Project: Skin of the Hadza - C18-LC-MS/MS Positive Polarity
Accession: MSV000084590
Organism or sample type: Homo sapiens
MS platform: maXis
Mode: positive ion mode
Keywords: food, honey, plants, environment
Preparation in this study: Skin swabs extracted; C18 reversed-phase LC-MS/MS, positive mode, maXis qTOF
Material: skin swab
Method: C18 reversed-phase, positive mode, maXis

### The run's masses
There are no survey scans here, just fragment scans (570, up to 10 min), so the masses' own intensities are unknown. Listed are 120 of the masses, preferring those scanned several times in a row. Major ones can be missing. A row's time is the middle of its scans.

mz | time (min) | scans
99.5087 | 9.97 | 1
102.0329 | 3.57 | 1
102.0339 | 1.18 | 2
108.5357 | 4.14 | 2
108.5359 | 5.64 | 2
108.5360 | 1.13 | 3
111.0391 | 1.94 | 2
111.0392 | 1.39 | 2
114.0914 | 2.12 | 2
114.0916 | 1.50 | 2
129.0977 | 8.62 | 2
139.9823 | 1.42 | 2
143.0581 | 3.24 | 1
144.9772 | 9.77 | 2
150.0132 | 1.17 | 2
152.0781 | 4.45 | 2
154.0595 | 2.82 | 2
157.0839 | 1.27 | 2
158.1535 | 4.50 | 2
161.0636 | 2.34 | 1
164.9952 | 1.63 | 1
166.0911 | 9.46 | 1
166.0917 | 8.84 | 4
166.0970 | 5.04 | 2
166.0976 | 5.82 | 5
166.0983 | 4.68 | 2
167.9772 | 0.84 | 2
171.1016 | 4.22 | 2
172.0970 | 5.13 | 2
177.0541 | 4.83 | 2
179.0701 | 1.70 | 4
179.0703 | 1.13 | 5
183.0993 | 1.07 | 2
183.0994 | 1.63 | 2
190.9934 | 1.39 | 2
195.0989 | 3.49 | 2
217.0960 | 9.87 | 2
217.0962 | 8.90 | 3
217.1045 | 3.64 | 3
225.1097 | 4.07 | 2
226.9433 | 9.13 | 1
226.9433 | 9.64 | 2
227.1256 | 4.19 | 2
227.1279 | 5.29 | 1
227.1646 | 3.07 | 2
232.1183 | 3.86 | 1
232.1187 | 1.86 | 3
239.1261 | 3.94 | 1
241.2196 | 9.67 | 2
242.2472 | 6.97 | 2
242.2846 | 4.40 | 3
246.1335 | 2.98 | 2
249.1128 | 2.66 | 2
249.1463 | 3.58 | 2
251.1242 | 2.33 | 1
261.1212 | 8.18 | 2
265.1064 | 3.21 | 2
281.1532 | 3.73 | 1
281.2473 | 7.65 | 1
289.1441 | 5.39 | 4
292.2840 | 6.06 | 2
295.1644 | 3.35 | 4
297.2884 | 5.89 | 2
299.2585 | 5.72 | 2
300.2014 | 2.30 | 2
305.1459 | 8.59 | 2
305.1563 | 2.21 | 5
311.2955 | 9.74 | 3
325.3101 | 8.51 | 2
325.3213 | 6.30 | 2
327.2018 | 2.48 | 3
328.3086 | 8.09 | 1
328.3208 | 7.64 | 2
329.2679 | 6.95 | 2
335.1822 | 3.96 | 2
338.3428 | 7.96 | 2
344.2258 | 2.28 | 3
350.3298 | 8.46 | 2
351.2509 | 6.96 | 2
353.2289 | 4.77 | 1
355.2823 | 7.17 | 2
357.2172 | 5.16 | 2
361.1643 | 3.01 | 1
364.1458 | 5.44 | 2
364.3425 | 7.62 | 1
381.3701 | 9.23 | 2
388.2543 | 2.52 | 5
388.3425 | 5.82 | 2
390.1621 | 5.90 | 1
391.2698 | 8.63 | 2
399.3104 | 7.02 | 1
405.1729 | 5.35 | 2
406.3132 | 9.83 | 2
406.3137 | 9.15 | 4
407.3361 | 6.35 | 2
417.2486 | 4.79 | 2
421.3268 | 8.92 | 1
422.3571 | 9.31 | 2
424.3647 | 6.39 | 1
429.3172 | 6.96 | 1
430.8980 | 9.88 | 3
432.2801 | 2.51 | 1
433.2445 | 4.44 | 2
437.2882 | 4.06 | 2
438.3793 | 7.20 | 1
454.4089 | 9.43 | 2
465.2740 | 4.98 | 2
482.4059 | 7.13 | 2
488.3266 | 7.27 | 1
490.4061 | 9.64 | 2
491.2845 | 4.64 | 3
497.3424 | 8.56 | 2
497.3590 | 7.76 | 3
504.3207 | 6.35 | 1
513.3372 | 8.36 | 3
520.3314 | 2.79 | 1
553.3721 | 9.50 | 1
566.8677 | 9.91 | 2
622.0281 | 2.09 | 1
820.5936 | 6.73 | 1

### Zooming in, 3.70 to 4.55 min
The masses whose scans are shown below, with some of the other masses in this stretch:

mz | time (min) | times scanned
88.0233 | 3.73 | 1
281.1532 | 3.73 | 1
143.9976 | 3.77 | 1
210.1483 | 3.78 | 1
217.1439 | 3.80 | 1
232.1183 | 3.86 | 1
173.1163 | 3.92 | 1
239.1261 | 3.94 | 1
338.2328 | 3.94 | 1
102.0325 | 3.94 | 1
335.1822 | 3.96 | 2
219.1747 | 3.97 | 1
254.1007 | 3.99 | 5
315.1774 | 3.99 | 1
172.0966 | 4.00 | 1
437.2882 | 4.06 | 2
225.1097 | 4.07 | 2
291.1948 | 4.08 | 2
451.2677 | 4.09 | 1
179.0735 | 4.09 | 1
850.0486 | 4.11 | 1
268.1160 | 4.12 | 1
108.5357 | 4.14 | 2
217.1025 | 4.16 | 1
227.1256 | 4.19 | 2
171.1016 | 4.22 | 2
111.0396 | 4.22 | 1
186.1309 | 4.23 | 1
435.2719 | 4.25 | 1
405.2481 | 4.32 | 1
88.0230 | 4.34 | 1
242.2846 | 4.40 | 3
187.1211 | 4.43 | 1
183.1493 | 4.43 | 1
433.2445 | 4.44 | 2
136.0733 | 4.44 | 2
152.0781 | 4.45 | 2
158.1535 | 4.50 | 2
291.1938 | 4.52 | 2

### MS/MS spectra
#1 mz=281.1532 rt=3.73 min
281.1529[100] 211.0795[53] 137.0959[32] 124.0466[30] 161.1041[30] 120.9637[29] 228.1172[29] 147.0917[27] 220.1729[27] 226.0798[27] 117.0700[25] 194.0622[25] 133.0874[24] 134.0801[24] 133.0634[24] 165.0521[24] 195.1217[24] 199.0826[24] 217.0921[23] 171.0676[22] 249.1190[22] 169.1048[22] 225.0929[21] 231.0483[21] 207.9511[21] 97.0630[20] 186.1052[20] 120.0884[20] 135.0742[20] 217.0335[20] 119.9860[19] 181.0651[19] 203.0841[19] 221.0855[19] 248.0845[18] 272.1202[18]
Best ion formula, uncertain: C19H21O2+. This scan alone may not settle the call. Much of the strong signal is not assigned to this ion.

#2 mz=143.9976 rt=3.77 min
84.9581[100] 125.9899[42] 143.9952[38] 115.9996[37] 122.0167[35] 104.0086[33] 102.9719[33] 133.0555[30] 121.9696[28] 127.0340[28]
Reads as inorganic or metal-containing ion. This scan alone may not settle the call.

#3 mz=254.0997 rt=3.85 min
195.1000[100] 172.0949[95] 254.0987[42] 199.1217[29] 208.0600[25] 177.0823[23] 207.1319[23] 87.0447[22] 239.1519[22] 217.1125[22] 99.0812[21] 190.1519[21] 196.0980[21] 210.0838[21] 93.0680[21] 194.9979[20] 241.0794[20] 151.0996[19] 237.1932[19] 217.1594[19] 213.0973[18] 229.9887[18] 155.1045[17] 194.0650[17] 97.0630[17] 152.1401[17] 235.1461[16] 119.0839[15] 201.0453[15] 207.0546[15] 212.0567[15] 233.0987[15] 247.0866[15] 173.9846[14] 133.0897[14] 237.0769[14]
Best ion formula, uncertain: C10H17NNaO5+. Another ion of the same compound would help confirm this.
Assigned peaks:
254.0987 C10H17NNaO5+ precursor
208.0600 C8H11NNaO4+
196.0980 C10H14NO3+
195.1000 C9H16NaO3+
172.0949 C6H15NNaO3+
155.1045 C7H16NaO2+
99.0812 C6H11O+
97.0630 C4H10NaO+
87.0447 C4H7O2+

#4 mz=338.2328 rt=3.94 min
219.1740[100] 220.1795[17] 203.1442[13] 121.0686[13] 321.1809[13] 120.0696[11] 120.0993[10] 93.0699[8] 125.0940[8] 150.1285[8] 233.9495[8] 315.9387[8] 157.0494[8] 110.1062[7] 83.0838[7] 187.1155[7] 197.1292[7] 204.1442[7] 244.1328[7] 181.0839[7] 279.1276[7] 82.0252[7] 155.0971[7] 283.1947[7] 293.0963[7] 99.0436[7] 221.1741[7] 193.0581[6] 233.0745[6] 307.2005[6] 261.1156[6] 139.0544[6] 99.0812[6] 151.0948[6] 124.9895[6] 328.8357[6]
Best ion formula, uncertain: C19H32NO4+.
Assigned peaks:
221.1741 C11H25O4+
219.1740 C15H23O+
203.1442 C14H19O+
157.0494 C7H9O4+
150.1285 C10H16N+
139.0544 C11H7+
99.0812 C6H11O+
99.0436 C5H7O2+
93.0699 C7H9+

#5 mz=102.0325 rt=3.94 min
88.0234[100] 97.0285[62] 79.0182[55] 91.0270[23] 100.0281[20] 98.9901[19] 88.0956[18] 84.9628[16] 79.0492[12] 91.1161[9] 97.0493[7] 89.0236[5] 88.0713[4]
By mass alone: 89.0236 C3H5O3+.

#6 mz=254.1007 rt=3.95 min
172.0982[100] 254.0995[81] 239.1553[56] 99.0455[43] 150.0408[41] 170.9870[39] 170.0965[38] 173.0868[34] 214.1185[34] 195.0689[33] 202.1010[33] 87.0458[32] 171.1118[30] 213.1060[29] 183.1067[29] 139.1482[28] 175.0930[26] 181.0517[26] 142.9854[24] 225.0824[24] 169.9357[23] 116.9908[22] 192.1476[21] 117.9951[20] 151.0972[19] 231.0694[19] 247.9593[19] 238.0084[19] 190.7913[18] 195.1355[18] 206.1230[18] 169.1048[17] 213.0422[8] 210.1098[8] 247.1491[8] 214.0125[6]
Best ion formula, uncertain: C10H17NNaO5+. Another ion of the same compound would help confirm this. Much of the strong signal is not assigned to this ion.

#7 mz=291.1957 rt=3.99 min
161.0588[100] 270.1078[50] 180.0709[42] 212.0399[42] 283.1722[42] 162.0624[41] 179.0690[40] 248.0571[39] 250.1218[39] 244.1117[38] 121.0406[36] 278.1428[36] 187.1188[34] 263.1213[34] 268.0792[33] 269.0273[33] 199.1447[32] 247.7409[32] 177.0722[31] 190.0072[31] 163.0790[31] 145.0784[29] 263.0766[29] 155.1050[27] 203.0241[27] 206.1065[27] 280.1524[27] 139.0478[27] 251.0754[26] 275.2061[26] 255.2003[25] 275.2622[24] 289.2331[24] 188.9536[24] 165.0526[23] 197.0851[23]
Best ion formula, uncertain: C18H27O3+. Much of the strong signal is not assigned to this ion.

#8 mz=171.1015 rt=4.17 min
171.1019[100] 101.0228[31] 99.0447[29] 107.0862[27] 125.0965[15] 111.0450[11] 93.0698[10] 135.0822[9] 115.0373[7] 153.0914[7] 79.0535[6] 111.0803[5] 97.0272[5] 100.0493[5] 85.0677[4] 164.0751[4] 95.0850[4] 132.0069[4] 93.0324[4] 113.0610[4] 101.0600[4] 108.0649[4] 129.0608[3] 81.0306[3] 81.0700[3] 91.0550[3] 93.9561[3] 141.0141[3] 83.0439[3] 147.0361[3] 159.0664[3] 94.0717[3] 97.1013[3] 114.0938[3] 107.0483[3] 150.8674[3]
Composition C9H15O3+; not identified further.
Assigned peaks:
171.1019 C9H15O3+ precursor
153.0914 C9H13O2+
135.0822 C9H11O+
125.0965 C8H13O+
113.0610 C6H9O2+
111.0803 C7H11O+
111.0450 C6H7O2+
107.0862 C8H11+
107.0483 C7H7O+
101.0600 C5H9O2+
101.0228 C4H5O3+
99.0447 C5H7O2+
97.1013 C7H13+
95.0850 C7H11+
93.0698 C7H9+
93.0324 C6H5O+
91.0550 C7H7+
81.0700 C6H9+
79.0535 C6H7+

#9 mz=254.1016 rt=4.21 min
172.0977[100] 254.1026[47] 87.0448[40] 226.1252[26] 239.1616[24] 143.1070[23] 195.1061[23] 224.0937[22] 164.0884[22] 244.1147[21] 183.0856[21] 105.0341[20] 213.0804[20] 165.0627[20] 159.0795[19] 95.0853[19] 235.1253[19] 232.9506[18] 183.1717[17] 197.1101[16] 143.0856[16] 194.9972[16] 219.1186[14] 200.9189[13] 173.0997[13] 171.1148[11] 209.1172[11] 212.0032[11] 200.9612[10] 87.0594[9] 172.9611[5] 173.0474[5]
By mass alone: 87.0448 C4H7O2+. Candidate ion formulas, none certain: C12H16NO5+ 0.14.

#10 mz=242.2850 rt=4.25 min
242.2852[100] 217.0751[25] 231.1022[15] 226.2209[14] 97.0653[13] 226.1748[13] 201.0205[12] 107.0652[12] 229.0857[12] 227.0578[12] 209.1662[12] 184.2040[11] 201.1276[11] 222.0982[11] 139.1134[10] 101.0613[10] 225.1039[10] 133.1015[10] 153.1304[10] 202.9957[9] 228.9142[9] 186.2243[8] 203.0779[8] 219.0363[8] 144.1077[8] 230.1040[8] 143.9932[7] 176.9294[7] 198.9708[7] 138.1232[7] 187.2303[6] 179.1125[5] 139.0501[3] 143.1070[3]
Best ion formula, uncertain: C16H36N+. Much of the strong signal is not assigned to this ion.

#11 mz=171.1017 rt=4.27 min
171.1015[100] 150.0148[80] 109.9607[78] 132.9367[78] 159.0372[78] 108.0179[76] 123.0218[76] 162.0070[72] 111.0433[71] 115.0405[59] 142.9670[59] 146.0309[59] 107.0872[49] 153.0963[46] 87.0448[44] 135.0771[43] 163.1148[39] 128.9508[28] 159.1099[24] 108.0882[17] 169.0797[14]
Composition C9H15O3+; not identified further. This scan alone may not settle the call. Much of the strong signal is not assigned to this ion.

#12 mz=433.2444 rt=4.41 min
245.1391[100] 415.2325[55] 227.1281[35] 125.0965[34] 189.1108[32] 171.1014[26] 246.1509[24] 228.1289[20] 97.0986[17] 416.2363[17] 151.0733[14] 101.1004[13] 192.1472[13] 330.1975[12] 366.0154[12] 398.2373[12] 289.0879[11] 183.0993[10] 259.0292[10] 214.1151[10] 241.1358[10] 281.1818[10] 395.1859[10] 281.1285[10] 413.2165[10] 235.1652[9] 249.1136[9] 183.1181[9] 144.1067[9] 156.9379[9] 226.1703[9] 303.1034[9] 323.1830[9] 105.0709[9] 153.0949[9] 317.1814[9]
Best ion formula, uncertain: C21H37O9+.
Assigned peaks:
415.2325 C21H35O8+
245.1391 C12H21O5+
227.1281 C12H19O4+
183.1181 C14H15+
171.1014 C9H15O3+
125.0965 C8H13O+
105.0709 C8H9+

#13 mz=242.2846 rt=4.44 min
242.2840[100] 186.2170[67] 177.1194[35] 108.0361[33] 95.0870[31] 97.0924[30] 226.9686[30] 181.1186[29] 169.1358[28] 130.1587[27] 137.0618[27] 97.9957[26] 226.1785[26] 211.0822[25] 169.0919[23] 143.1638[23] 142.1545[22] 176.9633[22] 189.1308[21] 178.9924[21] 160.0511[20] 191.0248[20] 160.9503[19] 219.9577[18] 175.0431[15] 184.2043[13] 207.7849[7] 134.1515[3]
Best ion formula, uncertain: C16H36N+. Much of the strong signal is not assigned to this ion.

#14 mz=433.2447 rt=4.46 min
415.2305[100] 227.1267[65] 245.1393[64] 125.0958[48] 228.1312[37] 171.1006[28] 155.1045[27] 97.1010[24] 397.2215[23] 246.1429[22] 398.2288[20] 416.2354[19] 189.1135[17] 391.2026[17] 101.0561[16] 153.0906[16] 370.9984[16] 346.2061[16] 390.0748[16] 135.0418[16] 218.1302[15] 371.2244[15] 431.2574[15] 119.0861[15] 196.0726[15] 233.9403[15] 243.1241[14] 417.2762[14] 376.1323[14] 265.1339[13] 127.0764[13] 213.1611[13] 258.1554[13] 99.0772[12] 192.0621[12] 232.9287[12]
Best ion formula, uncertain: C21H37O9+.
Assigned peaks:
415.2305 C21H35O8+
397.2215 C21H33O7+
245.1393 C12H21O5+
243.1241 C12H19O5+
227.1267 C12H19O4+
189.1135 C9H17O4+
171.1006 C9H15O3+
153.0906 C9H13O2+
127.0764 C7H11O2+
125.0958 C8H13O+
119.0861 C9H11+
97.1010 C7H13+

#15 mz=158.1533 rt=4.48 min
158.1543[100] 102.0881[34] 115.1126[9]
Best ion formula, uncertain: C9H20NO+. This scan alone may not settle the call.

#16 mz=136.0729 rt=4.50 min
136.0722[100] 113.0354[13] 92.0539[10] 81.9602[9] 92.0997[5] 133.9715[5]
Best ion formula, uncertain: C6H11NNaO+. This scan alone may not settle the call.

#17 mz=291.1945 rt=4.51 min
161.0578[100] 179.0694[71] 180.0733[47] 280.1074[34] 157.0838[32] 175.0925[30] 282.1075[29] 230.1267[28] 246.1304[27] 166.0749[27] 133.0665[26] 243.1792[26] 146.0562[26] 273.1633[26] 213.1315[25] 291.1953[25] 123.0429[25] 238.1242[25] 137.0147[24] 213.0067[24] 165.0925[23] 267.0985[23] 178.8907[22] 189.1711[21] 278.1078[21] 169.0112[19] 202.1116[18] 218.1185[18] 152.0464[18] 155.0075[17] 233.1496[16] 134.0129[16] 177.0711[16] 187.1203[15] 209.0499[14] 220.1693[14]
Composition C18H27O3+; not identified further. This scan alone may not settle the call. Much of the strong signal is not assigned to this ion.

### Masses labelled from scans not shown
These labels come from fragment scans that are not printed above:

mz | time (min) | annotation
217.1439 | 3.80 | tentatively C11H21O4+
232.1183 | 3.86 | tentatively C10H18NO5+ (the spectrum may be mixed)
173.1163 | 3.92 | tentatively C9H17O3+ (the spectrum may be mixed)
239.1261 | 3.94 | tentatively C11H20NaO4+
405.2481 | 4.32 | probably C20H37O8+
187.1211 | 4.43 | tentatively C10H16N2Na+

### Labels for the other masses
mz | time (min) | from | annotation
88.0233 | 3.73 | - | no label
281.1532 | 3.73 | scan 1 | tentatively C19H21O2+ (the spectrum may be mixed)
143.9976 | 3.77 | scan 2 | probably an inorganic or metal-containing ion
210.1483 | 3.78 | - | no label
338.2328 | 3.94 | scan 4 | tentatively C19H32NO4+
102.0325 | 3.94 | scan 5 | no label
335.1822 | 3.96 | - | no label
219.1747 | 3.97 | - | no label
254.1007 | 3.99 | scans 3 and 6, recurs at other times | tentatively C10H17NNaO5+ (perhaps background, or a peak's tail)
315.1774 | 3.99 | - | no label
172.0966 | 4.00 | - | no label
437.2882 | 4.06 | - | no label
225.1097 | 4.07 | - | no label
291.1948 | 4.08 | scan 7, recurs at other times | tentatively C18H27O3+ (the spectrum may be mixed) (perhaps background, or a peak's tail)
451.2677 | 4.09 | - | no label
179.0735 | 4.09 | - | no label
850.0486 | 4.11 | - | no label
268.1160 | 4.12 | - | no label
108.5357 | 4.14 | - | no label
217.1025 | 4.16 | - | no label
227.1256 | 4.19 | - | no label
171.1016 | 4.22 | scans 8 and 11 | C9H15O3+
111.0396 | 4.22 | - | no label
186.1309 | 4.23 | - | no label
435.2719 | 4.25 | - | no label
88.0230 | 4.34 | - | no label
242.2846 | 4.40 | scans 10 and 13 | tentatively C16H36N+ (the spectrum may be mixed)
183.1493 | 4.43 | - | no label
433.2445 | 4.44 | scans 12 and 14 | tentatively C21H37O9+
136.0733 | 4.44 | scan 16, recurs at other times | tentatively C6H11NNaO+ (perhaps background, or a peak's tail)
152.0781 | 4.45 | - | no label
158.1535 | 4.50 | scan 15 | tentatively C9H20NO+
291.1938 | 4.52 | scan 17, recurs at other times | probably C18H27O3+ (the spectrum may be mixed) (perhaps background, or a peak's tail)